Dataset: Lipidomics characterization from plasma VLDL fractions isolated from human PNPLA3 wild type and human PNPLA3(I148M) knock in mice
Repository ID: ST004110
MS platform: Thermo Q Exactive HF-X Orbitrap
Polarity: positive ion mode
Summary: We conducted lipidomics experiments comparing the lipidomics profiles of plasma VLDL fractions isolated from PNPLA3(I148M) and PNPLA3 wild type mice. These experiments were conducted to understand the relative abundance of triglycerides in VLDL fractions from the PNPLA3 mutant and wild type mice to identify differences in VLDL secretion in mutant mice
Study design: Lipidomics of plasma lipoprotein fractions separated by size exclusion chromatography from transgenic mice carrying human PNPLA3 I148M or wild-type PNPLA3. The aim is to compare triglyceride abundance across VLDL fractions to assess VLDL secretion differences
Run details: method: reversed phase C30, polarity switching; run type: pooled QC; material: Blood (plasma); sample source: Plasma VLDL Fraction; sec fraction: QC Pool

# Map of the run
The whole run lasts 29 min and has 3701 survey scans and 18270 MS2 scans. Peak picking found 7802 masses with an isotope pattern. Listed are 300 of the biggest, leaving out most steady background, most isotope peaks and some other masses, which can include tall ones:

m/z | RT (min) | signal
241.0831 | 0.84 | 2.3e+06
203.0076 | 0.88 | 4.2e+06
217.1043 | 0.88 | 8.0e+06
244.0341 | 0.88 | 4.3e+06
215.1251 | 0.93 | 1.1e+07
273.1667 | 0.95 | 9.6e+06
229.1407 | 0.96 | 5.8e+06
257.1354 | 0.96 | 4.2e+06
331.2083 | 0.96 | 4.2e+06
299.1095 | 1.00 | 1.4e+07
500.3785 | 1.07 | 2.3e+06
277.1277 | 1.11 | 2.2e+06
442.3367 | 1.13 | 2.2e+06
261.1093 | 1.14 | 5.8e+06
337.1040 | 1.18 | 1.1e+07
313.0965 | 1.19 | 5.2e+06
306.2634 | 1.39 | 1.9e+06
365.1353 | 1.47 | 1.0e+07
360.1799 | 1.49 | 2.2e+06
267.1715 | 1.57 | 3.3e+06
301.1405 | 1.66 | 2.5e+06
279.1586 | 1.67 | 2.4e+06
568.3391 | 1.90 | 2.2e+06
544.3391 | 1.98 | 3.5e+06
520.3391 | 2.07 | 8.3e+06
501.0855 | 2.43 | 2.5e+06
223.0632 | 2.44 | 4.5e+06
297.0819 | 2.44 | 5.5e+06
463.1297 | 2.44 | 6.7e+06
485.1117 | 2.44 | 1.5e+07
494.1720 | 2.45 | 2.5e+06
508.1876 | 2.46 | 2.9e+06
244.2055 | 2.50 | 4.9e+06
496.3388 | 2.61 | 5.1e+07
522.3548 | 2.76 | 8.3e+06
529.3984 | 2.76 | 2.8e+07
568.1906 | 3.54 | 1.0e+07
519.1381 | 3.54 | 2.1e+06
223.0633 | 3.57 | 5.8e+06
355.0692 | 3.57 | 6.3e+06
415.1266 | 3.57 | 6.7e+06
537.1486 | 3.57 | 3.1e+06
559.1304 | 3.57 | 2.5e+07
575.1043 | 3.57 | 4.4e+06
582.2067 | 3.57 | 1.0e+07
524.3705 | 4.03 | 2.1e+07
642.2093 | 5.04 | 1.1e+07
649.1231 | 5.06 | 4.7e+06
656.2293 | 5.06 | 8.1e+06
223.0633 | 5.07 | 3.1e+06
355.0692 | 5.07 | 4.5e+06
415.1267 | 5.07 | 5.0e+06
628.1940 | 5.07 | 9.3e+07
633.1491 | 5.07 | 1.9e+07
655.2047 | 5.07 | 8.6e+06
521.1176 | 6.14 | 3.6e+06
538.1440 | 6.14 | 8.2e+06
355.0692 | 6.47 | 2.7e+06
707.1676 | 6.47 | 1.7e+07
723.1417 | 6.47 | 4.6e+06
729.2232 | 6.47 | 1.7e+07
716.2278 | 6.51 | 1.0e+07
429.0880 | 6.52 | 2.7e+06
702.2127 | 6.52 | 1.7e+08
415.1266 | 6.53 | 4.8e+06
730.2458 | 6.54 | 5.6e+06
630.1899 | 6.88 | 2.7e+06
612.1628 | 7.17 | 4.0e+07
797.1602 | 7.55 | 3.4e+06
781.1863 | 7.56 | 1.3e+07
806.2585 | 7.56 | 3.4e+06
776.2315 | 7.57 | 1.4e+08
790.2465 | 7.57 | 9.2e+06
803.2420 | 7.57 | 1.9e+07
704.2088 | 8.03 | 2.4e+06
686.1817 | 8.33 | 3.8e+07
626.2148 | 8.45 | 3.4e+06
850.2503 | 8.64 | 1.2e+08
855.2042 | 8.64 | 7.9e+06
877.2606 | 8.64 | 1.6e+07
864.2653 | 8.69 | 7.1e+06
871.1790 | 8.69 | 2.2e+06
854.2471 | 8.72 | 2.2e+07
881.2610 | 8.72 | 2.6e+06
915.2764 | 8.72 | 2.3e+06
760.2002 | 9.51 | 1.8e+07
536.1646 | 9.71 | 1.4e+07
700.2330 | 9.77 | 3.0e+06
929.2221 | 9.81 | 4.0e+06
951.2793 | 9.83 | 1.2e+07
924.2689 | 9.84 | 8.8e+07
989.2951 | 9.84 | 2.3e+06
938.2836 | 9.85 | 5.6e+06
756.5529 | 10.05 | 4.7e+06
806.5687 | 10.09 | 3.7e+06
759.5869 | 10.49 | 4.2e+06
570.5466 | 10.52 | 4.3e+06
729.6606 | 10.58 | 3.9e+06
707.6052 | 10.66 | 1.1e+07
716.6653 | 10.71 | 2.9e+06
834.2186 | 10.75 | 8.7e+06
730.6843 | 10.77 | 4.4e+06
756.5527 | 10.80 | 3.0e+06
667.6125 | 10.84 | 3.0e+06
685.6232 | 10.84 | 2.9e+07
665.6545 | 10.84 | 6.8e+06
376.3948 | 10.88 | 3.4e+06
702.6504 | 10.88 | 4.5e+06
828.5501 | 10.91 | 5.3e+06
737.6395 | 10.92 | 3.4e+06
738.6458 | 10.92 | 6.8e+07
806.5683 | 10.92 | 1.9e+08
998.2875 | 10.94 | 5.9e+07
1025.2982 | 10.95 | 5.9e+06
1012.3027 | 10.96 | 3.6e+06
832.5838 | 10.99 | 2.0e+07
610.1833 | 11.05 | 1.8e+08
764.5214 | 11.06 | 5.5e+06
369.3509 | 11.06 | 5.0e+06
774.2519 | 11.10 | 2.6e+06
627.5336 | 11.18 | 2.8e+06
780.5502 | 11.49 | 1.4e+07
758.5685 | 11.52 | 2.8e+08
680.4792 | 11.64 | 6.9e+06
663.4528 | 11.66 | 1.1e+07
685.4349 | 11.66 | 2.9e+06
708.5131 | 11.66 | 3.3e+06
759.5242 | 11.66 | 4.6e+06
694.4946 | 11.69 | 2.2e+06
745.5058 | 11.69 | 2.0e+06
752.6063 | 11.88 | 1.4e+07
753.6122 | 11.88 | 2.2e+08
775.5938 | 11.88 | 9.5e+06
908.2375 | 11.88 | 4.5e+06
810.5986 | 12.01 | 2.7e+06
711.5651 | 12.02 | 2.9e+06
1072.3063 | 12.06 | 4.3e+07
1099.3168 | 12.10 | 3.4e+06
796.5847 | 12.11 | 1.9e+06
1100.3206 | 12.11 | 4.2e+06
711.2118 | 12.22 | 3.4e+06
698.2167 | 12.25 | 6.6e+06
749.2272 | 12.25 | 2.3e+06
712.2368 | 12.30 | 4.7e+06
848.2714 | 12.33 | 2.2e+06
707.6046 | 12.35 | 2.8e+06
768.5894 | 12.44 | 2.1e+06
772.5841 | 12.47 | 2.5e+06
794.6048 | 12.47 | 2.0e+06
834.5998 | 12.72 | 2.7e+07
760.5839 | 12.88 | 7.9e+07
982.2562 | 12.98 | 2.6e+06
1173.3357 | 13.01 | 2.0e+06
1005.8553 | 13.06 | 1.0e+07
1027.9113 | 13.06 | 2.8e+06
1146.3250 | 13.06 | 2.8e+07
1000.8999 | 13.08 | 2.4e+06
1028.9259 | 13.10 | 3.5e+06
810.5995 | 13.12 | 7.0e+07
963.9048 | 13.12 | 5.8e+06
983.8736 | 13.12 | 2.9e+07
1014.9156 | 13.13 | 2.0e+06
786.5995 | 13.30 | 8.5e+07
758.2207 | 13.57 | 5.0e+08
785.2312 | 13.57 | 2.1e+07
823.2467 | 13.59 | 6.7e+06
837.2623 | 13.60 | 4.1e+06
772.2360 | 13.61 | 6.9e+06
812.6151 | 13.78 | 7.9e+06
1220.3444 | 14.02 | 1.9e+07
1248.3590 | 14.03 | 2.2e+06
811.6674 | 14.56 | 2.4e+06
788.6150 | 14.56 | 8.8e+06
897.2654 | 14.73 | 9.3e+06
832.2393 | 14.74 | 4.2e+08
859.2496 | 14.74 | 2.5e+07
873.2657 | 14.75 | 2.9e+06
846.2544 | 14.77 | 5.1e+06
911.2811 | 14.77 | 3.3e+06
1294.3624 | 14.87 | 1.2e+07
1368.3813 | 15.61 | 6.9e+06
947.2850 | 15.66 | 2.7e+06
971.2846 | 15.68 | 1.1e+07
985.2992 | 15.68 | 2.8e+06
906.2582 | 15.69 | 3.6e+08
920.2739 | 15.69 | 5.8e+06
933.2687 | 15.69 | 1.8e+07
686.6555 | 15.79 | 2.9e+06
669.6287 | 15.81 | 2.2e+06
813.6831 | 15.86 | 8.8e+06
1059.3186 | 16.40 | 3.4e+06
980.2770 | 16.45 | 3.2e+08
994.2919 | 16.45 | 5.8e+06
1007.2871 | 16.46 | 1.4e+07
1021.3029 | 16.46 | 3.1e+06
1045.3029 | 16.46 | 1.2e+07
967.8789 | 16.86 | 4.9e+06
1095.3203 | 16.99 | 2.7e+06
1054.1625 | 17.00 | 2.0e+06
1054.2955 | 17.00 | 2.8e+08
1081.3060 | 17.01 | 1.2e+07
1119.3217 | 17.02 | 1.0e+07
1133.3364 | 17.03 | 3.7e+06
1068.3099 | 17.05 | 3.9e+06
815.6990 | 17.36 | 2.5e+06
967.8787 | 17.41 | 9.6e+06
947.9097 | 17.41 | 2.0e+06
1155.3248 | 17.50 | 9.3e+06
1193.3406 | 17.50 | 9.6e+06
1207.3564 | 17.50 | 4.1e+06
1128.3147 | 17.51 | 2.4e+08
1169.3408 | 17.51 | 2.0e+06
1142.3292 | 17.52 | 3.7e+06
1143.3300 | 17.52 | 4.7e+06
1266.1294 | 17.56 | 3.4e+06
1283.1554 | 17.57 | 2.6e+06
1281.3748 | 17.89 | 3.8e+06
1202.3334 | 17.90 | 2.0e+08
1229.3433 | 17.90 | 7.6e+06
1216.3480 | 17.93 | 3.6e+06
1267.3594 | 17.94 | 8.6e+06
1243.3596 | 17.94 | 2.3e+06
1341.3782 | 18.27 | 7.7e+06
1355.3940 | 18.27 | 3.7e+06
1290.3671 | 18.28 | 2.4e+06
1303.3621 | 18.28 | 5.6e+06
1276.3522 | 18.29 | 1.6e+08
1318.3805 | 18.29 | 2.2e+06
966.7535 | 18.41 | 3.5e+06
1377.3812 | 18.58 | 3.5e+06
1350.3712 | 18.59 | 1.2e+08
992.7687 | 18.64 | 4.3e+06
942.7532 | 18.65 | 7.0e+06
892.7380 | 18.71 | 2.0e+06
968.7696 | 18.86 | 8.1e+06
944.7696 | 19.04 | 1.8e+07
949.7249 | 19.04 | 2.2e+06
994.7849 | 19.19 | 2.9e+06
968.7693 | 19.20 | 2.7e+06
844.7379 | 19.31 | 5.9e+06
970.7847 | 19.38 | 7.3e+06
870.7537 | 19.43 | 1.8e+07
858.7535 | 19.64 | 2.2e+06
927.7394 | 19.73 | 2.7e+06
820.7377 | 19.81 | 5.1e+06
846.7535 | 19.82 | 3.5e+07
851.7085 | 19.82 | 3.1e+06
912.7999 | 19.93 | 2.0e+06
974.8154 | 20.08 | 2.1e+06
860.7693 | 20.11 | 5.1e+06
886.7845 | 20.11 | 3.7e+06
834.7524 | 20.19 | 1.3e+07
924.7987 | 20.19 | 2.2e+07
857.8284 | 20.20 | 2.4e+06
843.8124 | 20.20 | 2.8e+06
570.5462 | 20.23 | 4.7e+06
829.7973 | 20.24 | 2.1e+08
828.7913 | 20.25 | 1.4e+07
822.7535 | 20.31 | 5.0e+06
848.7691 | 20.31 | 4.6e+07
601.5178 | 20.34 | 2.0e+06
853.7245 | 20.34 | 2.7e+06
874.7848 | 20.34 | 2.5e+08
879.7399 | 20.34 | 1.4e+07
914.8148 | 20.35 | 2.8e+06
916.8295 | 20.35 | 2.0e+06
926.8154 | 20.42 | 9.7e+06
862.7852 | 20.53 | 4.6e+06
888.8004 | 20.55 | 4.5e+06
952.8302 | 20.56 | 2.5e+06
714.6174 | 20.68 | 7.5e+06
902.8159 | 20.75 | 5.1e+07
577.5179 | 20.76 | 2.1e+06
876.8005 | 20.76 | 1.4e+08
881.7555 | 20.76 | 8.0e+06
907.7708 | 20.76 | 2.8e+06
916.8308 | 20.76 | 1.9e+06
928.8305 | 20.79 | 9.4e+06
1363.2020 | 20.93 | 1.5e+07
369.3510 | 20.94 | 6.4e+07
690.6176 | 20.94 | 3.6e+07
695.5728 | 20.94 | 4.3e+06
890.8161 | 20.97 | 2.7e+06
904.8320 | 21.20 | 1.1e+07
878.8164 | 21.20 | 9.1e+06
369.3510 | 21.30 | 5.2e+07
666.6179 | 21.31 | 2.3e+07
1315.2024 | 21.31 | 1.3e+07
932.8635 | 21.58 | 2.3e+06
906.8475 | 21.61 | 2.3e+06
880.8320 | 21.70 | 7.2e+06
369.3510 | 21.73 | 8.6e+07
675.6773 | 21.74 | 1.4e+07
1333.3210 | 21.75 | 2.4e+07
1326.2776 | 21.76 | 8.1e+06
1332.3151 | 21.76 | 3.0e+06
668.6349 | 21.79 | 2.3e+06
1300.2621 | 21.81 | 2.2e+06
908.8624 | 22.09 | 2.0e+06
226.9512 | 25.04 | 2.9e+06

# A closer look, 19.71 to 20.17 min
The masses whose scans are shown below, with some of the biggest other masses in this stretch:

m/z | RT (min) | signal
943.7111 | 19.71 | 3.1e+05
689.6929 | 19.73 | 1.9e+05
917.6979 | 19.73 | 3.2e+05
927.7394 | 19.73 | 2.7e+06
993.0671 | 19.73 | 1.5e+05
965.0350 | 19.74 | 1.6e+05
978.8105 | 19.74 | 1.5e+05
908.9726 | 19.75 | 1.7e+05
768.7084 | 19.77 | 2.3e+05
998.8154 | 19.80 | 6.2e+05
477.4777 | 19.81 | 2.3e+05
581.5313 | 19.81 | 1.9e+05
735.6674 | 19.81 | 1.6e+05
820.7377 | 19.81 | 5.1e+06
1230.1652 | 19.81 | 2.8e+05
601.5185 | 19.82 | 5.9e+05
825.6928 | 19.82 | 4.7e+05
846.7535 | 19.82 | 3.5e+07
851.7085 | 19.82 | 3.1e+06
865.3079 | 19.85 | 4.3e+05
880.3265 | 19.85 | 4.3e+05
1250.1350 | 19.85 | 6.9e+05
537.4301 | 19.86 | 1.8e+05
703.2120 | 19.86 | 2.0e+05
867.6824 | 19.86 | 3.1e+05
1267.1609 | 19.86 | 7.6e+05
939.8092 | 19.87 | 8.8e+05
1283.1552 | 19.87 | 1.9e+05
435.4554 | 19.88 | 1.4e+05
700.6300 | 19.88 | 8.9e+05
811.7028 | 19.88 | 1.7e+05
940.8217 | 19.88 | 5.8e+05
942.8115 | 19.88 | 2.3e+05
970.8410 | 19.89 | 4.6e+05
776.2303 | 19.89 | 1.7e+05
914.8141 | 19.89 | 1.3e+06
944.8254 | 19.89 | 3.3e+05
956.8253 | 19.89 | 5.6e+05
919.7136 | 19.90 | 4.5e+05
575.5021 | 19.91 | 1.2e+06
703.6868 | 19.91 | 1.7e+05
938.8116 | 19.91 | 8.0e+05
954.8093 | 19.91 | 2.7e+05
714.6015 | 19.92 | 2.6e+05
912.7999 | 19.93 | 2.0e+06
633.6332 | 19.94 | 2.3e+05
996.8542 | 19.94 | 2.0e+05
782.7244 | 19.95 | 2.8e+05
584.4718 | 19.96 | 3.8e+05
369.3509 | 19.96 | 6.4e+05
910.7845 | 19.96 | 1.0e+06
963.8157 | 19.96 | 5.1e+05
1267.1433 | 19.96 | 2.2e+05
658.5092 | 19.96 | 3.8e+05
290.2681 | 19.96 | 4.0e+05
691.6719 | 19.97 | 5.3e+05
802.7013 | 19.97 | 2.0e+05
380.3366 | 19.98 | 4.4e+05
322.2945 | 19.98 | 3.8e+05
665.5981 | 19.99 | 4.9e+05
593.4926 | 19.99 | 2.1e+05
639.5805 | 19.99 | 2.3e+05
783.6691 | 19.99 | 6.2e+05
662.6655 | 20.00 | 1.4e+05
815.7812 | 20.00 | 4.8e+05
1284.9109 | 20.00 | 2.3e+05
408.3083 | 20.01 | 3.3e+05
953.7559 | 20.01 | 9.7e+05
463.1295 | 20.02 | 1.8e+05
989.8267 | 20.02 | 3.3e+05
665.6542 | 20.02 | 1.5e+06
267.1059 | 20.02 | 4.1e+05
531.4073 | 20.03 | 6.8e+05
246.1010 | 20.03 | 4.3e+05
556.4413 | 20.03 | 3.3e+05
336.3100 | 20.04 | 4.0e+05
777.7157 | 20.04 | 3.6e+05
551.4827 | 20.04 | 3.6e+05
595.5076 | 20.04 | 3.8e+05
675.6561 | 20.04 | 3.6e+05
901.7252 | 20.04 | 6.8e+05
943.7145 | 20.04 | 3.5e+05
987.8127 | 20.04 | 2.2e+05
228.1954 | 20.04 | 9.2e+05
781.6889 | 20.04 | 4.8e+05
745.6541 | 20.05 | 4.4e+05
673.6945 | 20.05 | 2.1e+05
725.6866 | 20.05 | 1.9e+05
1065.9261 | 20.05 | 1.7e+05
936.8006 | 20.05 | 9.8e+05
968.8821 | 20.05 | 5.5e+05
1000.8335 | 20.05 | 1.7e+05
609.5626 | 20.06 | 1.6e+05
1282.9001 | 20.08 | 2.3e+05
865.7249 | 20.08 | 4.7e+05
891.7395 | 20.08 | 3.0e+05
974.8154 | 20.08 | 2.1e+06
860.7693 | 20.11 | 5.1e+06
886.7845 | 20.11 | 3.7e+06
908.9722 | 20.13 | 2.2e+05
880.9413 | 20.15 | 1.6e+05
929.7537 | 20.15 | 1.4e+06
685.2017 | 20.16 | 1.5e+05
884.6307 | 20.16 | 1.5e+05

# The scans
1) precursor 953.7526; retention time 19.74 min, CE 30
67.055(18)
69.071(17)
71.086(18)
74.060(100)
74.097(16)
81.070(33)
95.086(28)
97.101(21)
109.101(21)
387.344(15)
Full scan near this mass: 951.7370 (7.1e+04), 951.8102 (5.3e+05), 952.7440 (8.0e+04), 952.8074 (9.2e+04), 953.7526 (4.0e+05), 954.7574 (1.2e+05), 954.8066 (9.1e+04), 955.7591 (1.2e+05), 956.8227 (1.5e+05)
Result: Fragments with one fitting formula: 109.101 C8H13+, 97.101 C7H13+, 95.086 C7H11+, 81.070 C6H9+, 74.060 C3H8NO+.

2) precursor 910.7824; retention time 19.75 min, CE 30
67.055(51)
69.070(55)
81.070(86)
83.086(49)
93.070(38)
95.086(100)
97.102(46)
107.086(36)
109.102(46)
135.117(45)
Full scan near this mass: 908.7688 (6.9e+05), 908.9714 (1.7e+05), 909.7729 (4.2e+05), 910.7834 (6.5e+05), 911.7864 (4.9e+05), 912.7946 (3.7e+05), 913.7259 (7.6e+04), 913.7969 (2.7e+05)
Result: Best ion formula, uncertain: C58H104NO6+.

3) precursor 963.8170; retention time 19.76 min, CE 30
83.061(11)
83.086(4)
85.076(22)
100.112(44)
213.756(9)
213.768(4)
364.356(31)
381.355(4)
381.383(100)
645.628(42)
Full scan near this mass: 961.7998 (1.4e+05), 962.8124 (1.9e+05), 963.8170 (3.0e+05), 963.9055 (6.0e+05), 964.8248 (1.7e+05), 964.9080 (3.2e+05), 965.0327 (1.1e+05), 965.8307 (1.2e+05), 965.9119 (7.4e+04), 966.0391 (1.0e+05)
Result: Fragments with one fitting formula: 100.112 C6H14N+, 85.076 C4H9N2+, 83.061 C4H7N2+. The spectrum may be mixed.

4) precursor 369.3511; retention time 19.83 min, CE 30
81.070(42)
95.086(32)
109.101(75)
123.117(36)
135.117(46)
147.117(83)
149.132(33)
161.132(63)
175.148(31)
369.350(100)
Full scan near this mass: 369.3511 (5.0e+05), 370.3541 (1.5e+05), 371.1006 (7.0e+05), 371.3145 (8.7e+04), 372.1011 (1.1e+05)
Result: Peaks explained: 161.132 C12H17+, 147.117 C11H15+, 135.117 C10H15+, 123.117 C9H15+, 109.101 C8H13+, 81.070 C6H9+. Tentatively 5-beta-cholestan-3-beta,6-beta-diol, CC(C)CCCC(C)C1CCC2C3CC(O)C4CC(O)CCC4(C)C3CCC12C or a related isomer (C27H48O2, [M+H-2H2O]+). Likely class: Steroids and steroid derivatives.

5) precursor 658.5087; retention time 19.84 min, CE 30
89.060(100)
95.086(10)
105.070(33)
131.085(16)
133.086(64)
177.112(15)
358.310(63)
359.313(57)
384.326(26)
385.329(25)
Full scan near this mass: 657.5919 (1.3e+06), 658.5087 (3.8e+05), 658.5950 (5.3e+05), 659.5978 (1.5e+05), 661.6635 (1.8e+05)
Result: Fragments: 133.086 C6H13O3+, 105.070 C8H9+, 89.060 C4H9O2+. C33H72NO11+; most likely C33H68O11 as [M+NH4]+. No structure assigned. The spectrum may be mixed.
Structure candidates for C33H68O11 [M+NH4]+, most likely first: 29% C13-Alcohol-10-ethoxylate, CCCCCCCCCCCCCOCCOCCOCCOCCOCCOCCOCCOCCOCCOCCO; 71% not listed

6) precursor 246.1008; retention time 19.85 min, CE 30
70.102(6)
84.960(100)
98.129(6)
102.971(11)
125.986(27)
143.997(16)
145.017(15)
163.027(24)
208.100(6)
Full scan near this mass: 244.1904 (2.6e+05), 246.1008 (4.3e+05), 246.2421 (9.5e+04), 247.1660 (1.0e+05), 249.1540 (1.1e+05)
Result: Likely calcium adduct ion: CaC9H20NO4+.

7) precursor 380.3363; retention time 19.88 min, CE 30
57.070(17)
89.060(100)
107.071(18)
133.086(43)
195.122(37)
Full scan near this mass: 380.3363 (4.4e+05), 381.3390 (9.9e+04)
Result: Assigned product ions: 195.122 C8H19O5+, 107.071 C4H11O3+, 57.070 C4H9+. Likely 3,6,9,12-Tetraoxatetracosan-1-ol, CCCCCCCCCCCCOCCOCCOCCOCCO or a close isomer (C20H42O5, [M+NH4]+). Likely class: Organooxygen compounds.
Structure candidates for C20H42O5 [M+NH4]+, most likely first: 34% 3,6,9,12-Tetraoxatetracosan-1-ol, CCCCCCCCCCCCOCCOCCOCCOCCO; 9% 2-[2-[2-(2-dodecan-2-yloxyethoxy)ethoxy]ethoxy]ethanol, CCCCCCCCCCC(C)OCCOCCOCCOCCO; 6% 2-[2-[2-(2-dodecan-3-yloxyethoxy)ethoxy]ethoxy]ethanol, CCCCCCCCCC(CC)OCCOCCOCCOCCO; 51% not listed

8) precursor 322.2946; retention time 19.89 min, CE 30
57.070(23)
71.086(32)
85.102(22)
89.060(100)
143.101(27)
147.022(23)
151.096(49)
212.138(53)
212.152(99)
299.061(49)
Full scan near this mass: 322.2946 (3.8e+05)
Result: Assigned product ions: 151.096 C6H15O4+, 85.102 C6H13+, 71.086 C5H11+, 57.070 C4H9+. C17H40NO4+; most likely C17H36O4 as [M+NH4]+. No structure assigned.

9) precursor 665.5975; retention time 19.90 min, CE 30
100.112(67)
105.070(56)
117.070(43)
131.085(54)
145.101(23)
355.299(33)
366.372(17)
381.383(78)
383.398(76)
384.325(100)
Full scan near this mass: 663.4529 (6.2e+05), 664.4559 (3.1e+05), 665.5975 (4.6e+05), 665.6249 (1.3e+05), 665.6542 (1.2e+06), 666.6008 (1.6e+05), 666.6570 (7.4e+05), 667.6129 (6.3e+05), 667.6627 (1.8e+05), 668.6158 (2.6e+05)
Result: Fragments with one fitting formula: 145.101 C11H13+, 131.085 C10H11+, 117.070 C9H9+, 105.070 C8H9+, 100.112 C6H14N+. The spectrum may be mixed.

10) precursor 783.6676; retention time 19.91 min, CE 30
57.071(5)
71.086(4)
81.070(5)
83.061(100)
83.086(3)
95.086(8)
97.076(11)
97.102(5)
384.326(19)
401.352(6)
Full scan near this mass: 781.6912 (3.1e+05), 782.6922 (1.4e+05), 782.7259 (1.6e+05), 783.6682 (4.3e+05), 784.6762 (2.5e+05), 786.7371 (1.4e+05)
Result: Fragments with one fitting formula: 97.076 C5H9N2+, 95.086 C7H11+, 83.061 C4H7N2+, 81.070 C6H9+.

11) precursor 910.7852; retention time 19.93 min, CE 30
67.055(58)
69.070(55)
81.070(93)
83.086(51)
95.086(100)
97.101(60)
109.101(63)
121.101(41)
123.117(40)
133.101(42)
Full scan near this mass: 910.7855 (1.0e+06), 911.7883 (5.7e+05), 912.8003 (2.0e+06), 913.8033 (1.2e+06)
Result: Peaks explained: 109.101 C8H13+, 97.101 C7H13+, 95.086 C7H11+, 81.070 C6H9+, 69.070 C5H9+, 67.055 C5H7+. Best ion formula, uncertain: C58H104NO6+.

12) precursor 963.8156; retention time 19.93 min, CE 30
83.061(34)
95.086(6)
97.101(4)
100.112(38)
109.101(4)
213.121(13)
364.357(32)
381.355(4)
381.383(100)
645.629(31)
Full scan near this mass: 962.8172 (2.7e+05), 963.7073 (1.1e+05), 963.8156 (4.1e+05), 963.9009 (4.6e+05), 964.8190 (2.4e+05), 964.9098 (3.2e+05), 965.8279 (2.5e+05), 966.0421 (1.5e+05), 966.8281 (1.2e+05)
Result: Fragments with one fitting formula: 100.112 C6H14N+, 95.086 C7H11+, 83.061 C4H7N2+. The spectrum may be mixed.

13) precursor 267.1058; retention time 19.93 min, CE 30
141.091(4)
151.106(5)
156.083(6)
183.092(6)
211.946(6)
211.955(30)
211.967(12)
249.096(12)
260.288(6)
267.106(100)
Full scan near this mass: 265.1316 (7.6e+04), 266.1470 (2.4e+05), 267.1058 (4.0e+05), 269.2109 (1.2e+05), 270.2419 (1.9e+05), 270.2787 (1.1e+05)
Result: Losses from the precursor: H2O to 249.096. Fragments with one fitting formula: 141.091 C8H13O2+.

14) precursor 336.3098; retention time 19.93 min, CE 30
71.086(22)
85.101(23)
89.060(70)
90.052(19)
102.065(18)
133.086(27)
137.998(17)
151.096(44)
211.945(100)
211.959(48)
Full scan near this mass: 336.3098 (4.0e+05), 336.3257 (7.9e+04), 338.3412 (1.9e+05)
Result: Fragments with one fitting formula: 151.096 C6H15O4+, 133.086 C6H13O3+, 89.060 C4H9O2+, 85.101 C6H13+. Possible markers: 133.086 (polyethylene glycol unit), 89.060 (polyethylene glycol unit).

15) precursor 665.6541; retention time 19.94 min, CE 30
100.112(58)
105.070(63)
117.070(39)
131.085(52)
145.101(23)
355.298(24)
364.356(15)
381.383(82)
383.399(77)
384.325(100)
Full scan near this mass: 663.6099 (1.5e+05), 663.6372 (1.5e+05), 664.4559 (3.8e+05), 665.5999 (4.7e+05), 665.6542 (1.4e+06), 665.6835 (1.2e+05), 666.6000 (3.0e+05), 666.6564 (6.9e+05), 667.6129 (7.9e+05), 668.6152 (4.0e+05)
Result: Assigned ions: 131.085 C10H11+, 117.070 C9H9+, 105.070 C8H9+, 100.112 C6H14N+. C42H85N2O3+; most likely C42H84N2O3 as [M+H]+. No structure assigned.

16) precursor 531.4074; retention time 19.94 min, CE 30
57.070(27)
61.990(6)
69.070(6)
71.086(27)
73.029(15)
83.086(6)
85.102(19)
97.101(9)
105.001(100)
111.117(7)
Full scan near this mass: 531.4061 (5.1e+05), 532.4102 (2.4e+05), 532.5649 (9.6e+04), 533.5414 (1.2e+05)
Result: Fragments: 105.001 C3H5O2S+, 97.101 C7H13+, 85.102 C6H13+, 73.029 C3H5O2+, 71.086 C5H11+, 57.070 C4H9+. Likely CCCCCCCCCCCCOC(=O)CCSCCC(=O)OCCCCCCC(O)CCCCC or a close isomer (C30H58O5S, [M+H]+). Likely class: Carboxylic acids and derivatives.

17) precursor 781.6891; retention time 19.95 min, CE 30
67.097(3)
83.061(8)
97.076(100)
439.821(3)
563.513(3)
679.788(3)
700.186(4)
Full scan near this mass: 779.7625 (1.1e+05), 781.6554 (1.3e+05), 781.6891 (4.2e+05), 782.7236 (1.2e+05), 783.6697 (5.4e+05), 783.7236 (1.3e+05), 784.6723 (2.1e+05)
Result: Fragments with one fitting formula: 97.076 C5H9N2+, 83.061 C4H7N2+.

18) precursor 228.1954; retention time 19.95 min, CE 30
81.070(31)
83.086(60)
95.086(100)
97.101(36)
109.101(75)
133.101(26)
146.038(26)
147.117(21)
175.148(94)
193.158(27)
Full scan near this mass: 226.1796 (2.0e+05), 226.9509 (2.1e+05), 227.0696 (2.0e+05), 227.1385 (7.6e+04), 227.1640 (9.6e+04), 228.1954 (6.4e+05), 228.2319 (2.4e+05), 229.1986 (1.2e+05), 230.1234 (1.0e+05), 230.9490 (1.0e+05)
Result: Fragments: 175.148 C13H19+, 109.101 C8H13+, 95.086 C7H11+, 83.086 C6H11+. Ion formula C13H26NO2+; adduct and structure open. Likely class: Fatty Acyls.

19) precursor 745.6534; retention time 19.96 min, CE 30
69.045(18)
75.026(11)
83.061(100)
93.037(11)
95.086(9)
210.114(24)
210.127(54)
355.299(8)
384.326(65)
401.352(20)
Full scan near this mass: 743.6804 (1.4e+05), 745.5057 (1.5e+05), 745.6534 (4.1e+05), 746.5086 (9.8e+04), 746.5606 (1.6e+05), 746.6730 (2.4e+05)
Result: Fragments with one fitting formula: 95.086 C7H11+, 83.061 C4H7N2+, 69.045 C3H5N2+.

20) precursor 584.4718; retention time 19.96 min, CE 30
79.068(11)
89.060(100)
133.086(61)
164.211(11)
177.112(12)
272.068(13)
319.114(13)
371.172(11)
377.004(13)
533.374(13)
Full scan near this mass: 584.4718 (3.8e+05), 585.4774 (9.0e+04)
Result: Fragments: 133.086 C6H13O3+, 89.060 C4H9O2+. Tentatively CCCCCCCCCCCCCCOCCOCCOCCOCCOCCOCCOCCOCCO or a related isomer (C30H62O9, [M+NH4]+). Likely class: Organooxygen compounds.
Structure candidates for C30H62O9 [M+NH4]+, most likely first: 34% CCCCCCCCCCCCCCOCCOCCOCCOCCOCCOCCOCCOCCO; 66% not listed

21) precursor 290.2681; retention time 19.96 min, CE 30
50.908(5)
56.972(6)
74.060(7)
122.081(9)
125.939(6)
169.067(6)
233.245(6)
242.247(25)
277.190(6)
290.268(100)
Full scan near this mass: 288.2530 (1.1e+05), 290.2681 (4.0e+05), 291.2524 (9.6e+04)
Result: Best ion formula, uncertain: C16H36NO3+. The call may need more than this one scan.

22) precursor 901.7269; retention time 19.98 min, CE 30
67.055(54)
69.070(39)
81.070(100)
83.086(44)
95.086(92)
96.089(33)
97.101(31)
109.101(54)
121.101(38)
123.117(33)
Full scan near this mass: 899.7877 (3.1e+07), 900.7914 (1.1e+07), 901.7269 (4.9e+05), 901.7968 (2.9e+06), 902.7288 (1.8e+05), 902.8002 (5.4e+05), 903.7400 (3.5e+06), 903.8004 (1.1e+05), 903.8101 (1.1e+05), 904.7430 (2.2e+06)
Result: Best ion formula, uncertain: C57H98NaO6+. The spectrum may be mixed.

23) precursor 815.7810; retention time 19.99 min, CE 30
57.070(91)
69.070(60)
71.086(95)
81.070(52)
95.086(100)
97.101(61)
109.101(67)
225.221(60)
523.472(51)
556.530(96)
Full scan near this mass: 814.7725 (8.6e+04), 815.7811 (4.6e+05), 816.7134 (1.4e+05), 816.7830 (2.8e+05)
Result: Fragments with one fitting formula: 109.101 C8H13+, 97.101 C7H13+, 95.086 C7H11+, 71.086 C5H11+, 69.070 C5H9+.

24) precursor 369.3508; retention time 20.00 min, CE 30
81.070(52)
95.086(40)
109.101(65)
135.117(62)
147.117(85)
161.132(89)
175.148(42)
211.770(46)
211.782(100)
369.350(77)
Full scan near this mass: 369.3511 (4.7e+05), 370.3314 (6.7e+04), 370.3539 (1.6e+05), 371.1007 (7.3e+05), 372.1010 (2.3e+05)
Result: Ion formula C27H45+; adduct and structure open. Likely class: Steroids and steroid derivatives.

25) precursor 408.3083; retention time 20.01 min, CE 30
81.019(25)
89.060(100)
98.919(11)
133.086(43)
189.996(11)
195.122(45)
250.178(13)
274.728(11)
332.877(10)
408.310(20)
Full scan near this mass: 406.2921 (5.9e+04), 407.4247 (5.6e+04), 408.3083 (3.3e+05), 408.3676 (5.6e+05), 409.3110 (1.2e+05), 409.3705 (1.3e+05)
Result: Fragments with one fitting formula: 133.086 C6H13O3+, 89.060 C4H9O2+. Possible markers: 133.086 (polyethylene glycol unit), 89.060 (polyethylene glycol unit). The spectrum may be mixed.

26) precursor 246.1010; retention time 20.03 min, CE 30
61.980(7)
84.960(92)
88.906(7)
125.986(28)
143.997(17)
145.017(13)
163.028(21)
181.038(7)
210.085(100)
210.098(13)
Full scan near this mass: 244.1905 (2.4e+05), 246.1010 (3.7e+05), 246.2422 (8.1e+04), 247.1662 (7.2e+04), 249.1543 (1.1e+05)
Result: Likely calcium adduct ion: CaC9H20NO4+. This scan alone may not settle the call.

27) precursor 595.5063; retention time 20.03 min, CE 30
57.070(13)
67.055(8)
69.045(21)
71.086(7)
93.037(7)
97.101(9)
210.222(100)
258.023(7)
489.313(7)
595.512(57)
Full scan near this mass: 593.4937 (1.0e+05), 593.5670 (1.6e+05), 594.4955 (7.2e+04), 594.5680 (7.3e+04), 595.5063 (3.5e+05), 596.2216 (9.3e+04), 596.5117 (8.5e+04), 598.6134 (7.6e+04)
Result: Fragments with one fitting formula: 97.101 C7H13+, 71.086 C5H11+, 69.045 C3H5N2+, 67.055 C5H7+.

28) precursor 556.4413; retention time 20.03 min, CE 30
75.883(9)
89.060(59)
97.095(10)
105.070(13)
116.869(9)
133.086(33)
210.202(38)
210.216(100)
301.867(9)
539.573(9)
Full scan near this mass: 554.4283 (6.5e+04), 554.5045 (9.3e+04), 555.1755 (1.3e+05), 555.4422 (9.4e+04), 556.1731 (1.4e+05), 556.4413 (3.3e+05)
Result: Best ion formula, uncertain: C28H62NO9+. The call may need more than this one scan. Some main peaks are unassigned, so the spectrum may be mixed.

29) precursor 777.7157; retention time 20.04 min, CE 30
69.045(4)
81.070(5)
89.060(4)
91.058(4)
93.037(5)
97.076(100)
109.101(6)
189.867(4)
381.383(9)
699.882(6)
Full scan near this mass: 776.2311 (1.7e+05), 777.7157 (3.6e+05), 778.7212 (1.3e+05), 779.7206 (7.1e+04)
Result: Fragments with one fitting formula: 109.101 C8H13+, 97.076 C5H9N2+, 81.070 C6H9+.

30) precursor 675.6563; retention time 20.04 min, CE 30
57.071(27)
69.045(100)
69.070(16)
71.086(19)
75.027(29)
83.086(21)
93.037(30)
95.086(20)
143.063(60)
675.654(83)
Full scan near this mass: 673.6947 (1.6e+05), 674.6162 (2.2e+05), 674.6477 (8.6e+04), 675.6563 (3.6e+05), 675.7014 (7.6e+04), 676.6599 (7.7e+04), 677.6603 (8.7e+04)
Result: Fragments with one fitting formula: 95.086 C7H11+, 83.086 C6H11+, 71.086 C5H11+, 69.070 C5H9+, 69.045 C3H5N2+.

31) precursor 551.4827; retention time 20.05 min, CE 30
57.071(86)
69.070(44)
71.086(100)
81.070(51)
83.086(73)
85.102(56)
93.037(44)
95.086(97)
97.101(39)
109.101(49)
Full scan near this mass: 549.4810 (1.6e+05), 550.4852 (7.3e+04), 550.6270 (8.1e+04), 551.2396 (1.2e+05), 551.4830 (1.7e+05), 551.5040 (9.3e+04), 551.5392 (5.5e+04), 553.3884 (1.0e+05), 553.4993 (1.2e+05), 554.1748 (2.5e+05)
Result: Fragments with one fitting formula: 95.086 C7H11+, 85.102 C6H13+, 83.086 C6H11+, 81.070 C6H9+, 71.086 C5H11+. The spectrum may be mixed.

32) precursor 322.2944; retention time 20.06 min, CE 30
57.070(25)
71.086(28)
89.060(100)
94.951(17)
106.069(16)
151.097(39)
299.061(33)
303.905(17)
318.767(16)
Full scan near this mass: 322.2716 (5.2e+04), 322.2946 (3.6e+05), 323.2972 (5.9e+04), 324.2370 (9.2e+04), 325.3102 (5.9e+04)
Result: Fragments: 151.097 C6H15O4+, 71.086 C5H11+, 57.070 C4H9+. Tentatively 2-[2-(2-undecoxyethoxy)ethoxy]ethanol, CCCCCCCCCCCOCCOCCOCCO or a related isomer (C17H36O4, [M+NH4]+). Likely class: Organooxygen compounds.
Structure candidates for C17H36O4 [M+NH4]+, most likely first: 37% 2-[2-(2-undecoxyethoxy)ethoxy]ethanol, CCCCCCCCCCCOCCOCCOCCO; 63% not listed

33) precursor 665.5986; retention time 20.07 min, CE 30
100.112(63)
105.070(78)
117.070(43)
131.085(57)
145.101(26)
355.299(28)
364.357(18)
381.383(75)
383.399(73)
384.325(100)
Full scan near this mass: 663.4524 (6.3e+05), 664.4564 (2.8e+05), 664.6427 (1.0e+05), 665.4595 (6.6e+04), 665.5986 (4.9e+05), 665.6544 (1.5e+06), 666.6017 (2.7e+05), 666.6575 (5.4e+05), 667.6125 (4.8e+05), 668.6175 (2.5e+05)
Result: Fragments with one fitting formula: 145.101 C11H13+, 131.085 C10H11+, 117.070 C9H9+, 105.070 C8H9+, 100.112 C6H14N+. The spectrum may be mixed.

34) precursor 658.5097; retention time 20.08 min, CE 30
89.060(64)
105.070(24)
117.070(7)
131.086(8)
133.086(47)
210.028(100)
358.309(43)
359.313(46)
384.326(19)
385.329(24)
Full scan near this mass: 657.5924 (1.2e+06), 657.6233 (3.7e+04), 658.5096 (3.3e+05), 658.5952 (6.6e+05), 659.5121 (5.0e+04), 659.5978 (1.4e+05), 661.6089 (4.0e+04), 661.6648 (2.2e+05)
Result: Best ion formula, uncertain: C33H72NO11+. The call may need more than this one scan. The spectrum may be mixed.

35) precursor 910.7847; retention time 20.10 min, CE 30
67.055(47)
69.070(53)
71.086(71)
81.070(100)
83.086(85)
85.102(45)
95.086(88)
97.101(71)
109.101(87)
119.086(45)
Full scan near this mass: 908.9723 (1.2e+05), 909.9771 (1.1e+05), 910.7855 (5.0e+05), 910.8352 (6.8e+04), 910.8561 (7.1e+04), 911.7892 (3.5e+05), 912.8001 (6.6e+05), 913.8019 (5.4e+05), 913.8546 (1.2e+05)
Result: Fragments: 109.101 C8H13+, 95.086 C7H11+, 81.070 C6H9+. Best ion formula, uncertain: C58H104NO6+. Likely class: Glycerolipids.

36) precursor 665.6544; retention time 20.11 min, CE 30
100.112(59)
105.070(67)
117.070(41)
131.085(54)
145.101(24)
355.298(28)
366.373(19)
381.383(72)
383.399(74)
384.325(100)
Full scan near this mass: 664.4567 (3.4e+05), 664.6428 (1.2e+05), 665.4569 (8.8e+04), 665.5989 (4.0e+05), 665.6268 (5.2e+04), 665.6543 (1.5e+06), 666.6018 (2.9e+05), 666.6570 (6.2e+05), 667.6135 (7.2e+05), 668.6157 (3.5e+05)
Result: Fragments: 383.399 C24H51N2O+, 105.070 C8H9+, 100.112 C6H14N+. C42H85N2O3+; most likely C42H84N2O3 as [M+H]+. No structure assigned.
Structure candidates for C42H84N2O3 [M+H]+, most likely first: 11% CCCCCCCCCCCCCCCCCC(=O)NCCCCCCNC(=O)CCCCCCCCCCC(O)CCCCCC (in silico); 89% not listed

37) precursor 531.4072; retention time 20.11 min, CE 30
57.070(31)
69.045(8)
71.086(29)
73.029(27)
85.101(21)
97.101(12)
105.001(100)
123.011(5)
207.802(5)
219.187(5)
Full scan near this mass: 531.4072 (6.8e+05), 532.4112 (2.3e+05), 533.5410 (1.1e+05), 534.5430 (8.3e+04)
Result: Assigned product ions: 105.001 C3H5O2S+, 97.101 C7H13+, 85.101 C6H13+, 73.029 C3H5O2+, 71.086 C5H11+, 57.070 C4H9+. Likely CCCCCCCCCCCCOC(=O)CCSCCC(=O)OCCCCCCC(O)CCCCC or a close isomer (C30H58O5S, [M+H]+). Likely class: Carboxylic acids and derivatives.

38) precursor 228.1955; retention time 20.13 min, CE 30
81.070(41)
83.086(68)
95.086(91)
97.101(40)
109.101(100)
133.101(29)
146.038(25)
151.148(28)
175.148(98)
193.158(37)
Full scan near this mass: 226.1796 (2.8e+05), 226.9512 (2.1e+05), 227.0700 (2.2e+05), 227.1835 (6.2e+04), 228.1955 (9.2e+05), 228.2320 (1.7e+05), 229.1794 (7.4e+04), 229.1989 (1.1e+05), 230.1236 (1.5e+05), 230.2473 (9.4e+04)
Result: Ion formula C13H26NO2+; adduct and structure open. Likely class: Fatty Acyls.

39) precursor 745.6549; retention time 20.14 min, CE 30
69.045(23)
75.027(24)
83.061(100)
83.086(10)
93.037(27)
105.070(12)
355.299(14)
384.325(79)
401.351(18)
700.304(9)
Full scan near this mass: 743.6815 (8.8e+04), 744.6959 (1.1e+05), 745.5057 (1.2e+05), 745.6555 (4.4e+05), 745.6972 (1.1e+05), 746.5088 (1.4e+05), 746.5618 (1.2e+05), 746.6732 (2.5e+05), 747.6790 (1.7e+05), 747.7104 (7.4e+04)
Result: Fragments with one fitting formula: 105.070 C8H9+, 83.086 C6H11+, 83.061 C4H7N2+, 69.045 C3H5N2+.

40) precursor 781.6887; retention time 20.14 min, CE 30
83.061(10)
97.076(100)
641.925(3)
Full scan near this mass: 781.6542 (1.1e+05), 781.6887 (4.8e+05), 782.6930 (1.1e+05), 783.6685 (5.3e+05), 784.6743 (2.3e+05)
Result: Fragments with one fitting formula: 97.076 C5H9N2+, 83.061 C4H7N2+.

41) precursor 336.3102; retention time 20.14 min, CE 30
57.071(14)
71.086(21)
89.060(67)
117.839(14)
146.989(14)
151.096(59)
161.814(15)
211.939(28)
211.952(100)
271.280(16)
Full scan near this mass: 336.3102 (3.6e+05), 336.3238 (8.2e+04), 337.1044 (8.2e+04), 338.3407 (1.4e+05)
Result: Fragments: 151.096 C6H15O4+, 71.086 C5H11+. Best ion formula, uncertain: C18H42NO4+. Some main peaks are unassigned, so the spectrum may be mixed.

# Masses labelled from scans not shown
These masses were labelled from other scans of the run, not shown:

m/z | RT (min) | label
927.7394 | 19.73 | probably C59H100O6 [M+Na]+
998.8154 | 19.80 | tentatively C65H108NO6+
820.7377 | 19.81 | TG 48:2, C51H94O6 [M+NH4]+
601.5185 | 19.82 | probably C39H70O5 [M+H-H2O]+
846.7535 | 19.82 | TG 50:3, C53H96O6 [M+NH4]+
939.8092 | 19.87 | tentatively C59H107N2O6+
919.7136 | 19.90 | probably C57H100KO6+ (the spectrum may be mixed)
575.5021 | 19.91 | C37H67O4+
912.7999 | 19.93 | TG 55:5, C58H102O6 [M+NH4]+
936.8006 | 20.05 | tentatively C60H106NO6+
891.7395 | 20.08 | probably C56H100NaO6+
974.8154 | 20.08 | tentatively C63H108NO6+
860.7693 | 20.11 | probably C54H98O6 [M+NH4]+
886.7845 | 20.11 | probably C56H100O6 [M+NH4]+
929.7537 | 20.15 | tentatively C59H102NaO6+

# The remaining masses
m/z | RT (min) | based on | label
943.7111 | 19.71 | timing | probably [M+K]+ of the molecule that gives 927.7394 (C59H100O6)
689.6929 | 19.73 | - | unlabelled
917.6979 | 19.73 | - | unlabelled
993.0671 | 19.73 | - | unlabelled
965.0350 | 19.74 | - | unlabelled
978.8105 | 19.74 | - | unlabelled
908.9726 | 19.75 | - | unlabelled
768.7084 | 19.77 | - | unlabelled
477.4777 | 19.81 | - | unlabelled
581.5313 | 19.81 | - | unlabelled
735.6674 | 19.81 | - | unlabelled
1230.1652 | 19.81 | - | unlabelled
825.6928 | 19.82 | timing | probably [M+Na]+ of the molecule that gives 820.7377 (TG 48:2)
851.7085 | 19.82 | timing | probably [M+Na]+ of the molecule that gives 846.7535 (TG 50:3)
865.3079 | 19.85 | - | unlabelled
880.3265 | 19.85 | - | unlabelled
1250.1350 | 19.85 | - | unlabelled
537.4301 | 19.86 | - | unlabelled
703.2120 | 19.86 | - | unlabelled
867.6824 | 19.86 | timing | probably [M+K]+ of the molecule that gives 846.7535 (TG 50:3)
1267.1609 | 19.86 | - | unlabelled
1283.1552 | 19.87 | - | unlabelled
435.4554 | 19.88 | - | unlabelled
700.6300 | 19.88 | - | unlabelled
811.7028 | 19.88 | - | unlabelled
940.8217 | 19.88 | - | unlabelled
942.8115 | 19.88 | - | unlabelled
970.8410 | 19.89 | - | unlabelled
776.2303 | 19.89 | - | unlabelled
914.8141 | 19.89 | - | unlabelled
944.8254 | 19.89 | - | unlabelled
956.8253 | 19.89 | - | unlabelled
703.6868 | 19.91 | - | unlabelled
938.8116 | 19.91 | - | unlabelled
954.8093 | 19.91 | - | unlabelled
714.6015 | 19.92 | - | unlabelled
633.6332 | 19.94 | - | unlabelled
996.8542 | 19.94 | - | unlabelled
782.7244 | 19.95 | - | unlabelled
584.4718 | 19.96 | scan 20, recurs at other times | tentatively CCCCCCCCCCCCCCOCCOCCOCCOCCOCCOCCOCCOCCO or an isomer, C30H62O9 [M+NH4]+, usually a lab contaminant (perhaps background, or a peak's tail)
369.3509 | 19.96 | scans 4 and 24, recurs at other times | tentatively 5-beta-cholestan-3-beta,6-beta-diol or an isomer, C27H48O2 [M+H-2H2O]+ (perhaps background, or a peak's tail)
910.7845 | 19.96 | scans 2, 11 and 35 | tentatively C58H104NO6+
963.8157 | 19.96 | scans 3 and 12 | unlabelled
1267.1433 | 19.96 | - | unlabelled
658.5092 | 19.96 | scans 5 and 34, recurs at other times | probably C33H68O11 [M+NH4]+ (the spectrum may be mixed) (perhaps background, or a peak's tail)
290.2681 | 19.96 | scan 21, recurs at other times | tentatively C16H36NO3+ (perhaps background, or a peak's tail)
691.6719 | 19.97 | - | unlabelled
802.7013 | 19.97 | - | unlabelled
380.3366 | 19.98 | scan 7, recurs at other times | likely 3,6,9,12-Tetraoxatetracosan-1-ol or an isomer, C20H42O5 [M+NH4]+, usually a lab contaminant (perhaps background, or a peak's tail)
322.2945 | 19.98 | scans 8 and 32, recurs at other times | tentatively 2-[2-(2-undecoxyethoxy)ethoxy]ethanol or an isomer, C17H36O4 [M+NH4]+, usually a lab contaminant (perhaps background, or a peak's tail)
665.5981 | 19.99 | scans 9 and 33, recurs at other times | unlabelled (perhaps background, or a peak's tail)
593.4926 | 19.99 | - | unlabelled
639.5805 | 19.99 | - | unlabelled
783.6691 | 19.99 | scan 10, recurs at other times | unlabelled (perhaps background, or a peak's tail)
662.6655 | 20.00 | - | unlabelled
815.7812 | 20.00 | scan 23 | unlabelled
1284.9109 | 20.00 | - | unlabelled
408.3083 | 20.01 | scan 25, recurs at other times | unlabelled (perhaps background, or a peak's tail)
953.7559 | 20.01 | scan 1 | unlabelled
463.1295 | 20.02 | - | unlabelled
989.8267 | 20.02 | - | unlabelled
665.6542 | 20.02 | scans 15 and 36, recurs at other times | probably C42H84N2O3 [M+H]+ (perhaps background, or a peak's tail)
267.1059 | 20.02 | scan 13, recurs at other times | unlabelled (perhaps background, or a peak's tail)
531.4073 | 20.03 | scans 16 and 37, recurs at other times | likely CCCCCCCCCCCCOC(=O)CCSCCC(=O)OCCCCCCC(O)CCCCC or an isomer, C30H58O5S [M+H]+, usually a lab contaminant (perhaps background, or a peak's tail)
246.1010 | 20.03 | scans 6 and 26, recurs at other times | probably a calcium adduct ion (perhaps background, or a peak's tail)
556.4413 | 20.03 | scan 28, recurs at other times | tentatively C28H62NO9+ (the spectrum may be mixed) (perhaps background, or a peak's tail)
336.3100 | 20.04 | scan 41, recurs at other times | tentatively C18H42NO4+ (the spectrum may be mixed) (perhaps background, or a peak's tail)
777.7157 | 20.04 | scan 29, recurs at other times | unlabelled (perhaps background, or a peak's tail)
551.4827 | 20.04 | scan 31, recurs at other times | unlabelled (perhaps background, or a peak's tail)
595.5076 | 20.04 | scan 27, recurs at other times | unlabelled (perhaps background, or a peak's tail)
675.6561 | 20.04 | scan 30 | unlabelled
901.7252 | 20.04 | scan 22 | tentatively C57H98NaO6+ (the spectrum may be mixed)
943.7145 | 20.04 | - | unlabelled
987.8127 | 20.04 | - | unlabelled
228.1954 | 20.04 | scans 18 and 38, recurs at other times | C13H26NO2+ (perhaps background, or a peak's tail)
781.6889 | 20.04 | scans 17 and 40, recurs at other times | unlabelled (perhaps background, or a peak's tail)
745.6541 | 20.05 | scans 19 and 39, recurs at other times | unlabelled (perhaps background, or a peak's tail)
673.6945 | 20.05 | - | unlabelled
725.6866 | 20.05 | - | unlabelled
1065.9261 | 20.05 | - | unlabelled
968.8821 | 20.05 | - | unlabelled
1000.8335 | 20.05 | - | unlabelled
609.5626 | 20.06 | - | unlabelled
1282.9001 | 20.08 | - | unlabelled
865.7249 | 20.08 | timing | probably [M+Na]+ of the molecule that gives 860.7693 (C54H98O6)
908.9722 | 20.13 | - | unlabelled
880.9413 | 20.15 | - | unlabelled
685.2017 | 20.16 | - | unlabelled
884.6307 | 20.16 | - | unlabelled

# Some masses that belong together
- At 19.73 min, 2 masses probably come from one molecule, C59H100O6: 927.7394 [M+Na]+ and 943.7111 [M+K]+.
- At 19.81 min, 2 masses probably come from one molecule, TG 48:2 (C51H94O6): 820.7377 [M+NH4]+ and 825.6928 [M+Na]+.
- At 19.82 min, 3 masses probably come from one molecule, TG 50:3 (C53H96O6): 846.7535 [M+NH4]+, 851.7085 [M+Na]+ and 867.6824 [M+K]+.
- At 20.11 min, 2 masses probably come from one molecule, C54H98O6: 860.7693 [M+NH4]+ and 865.7249 [M+Na]+.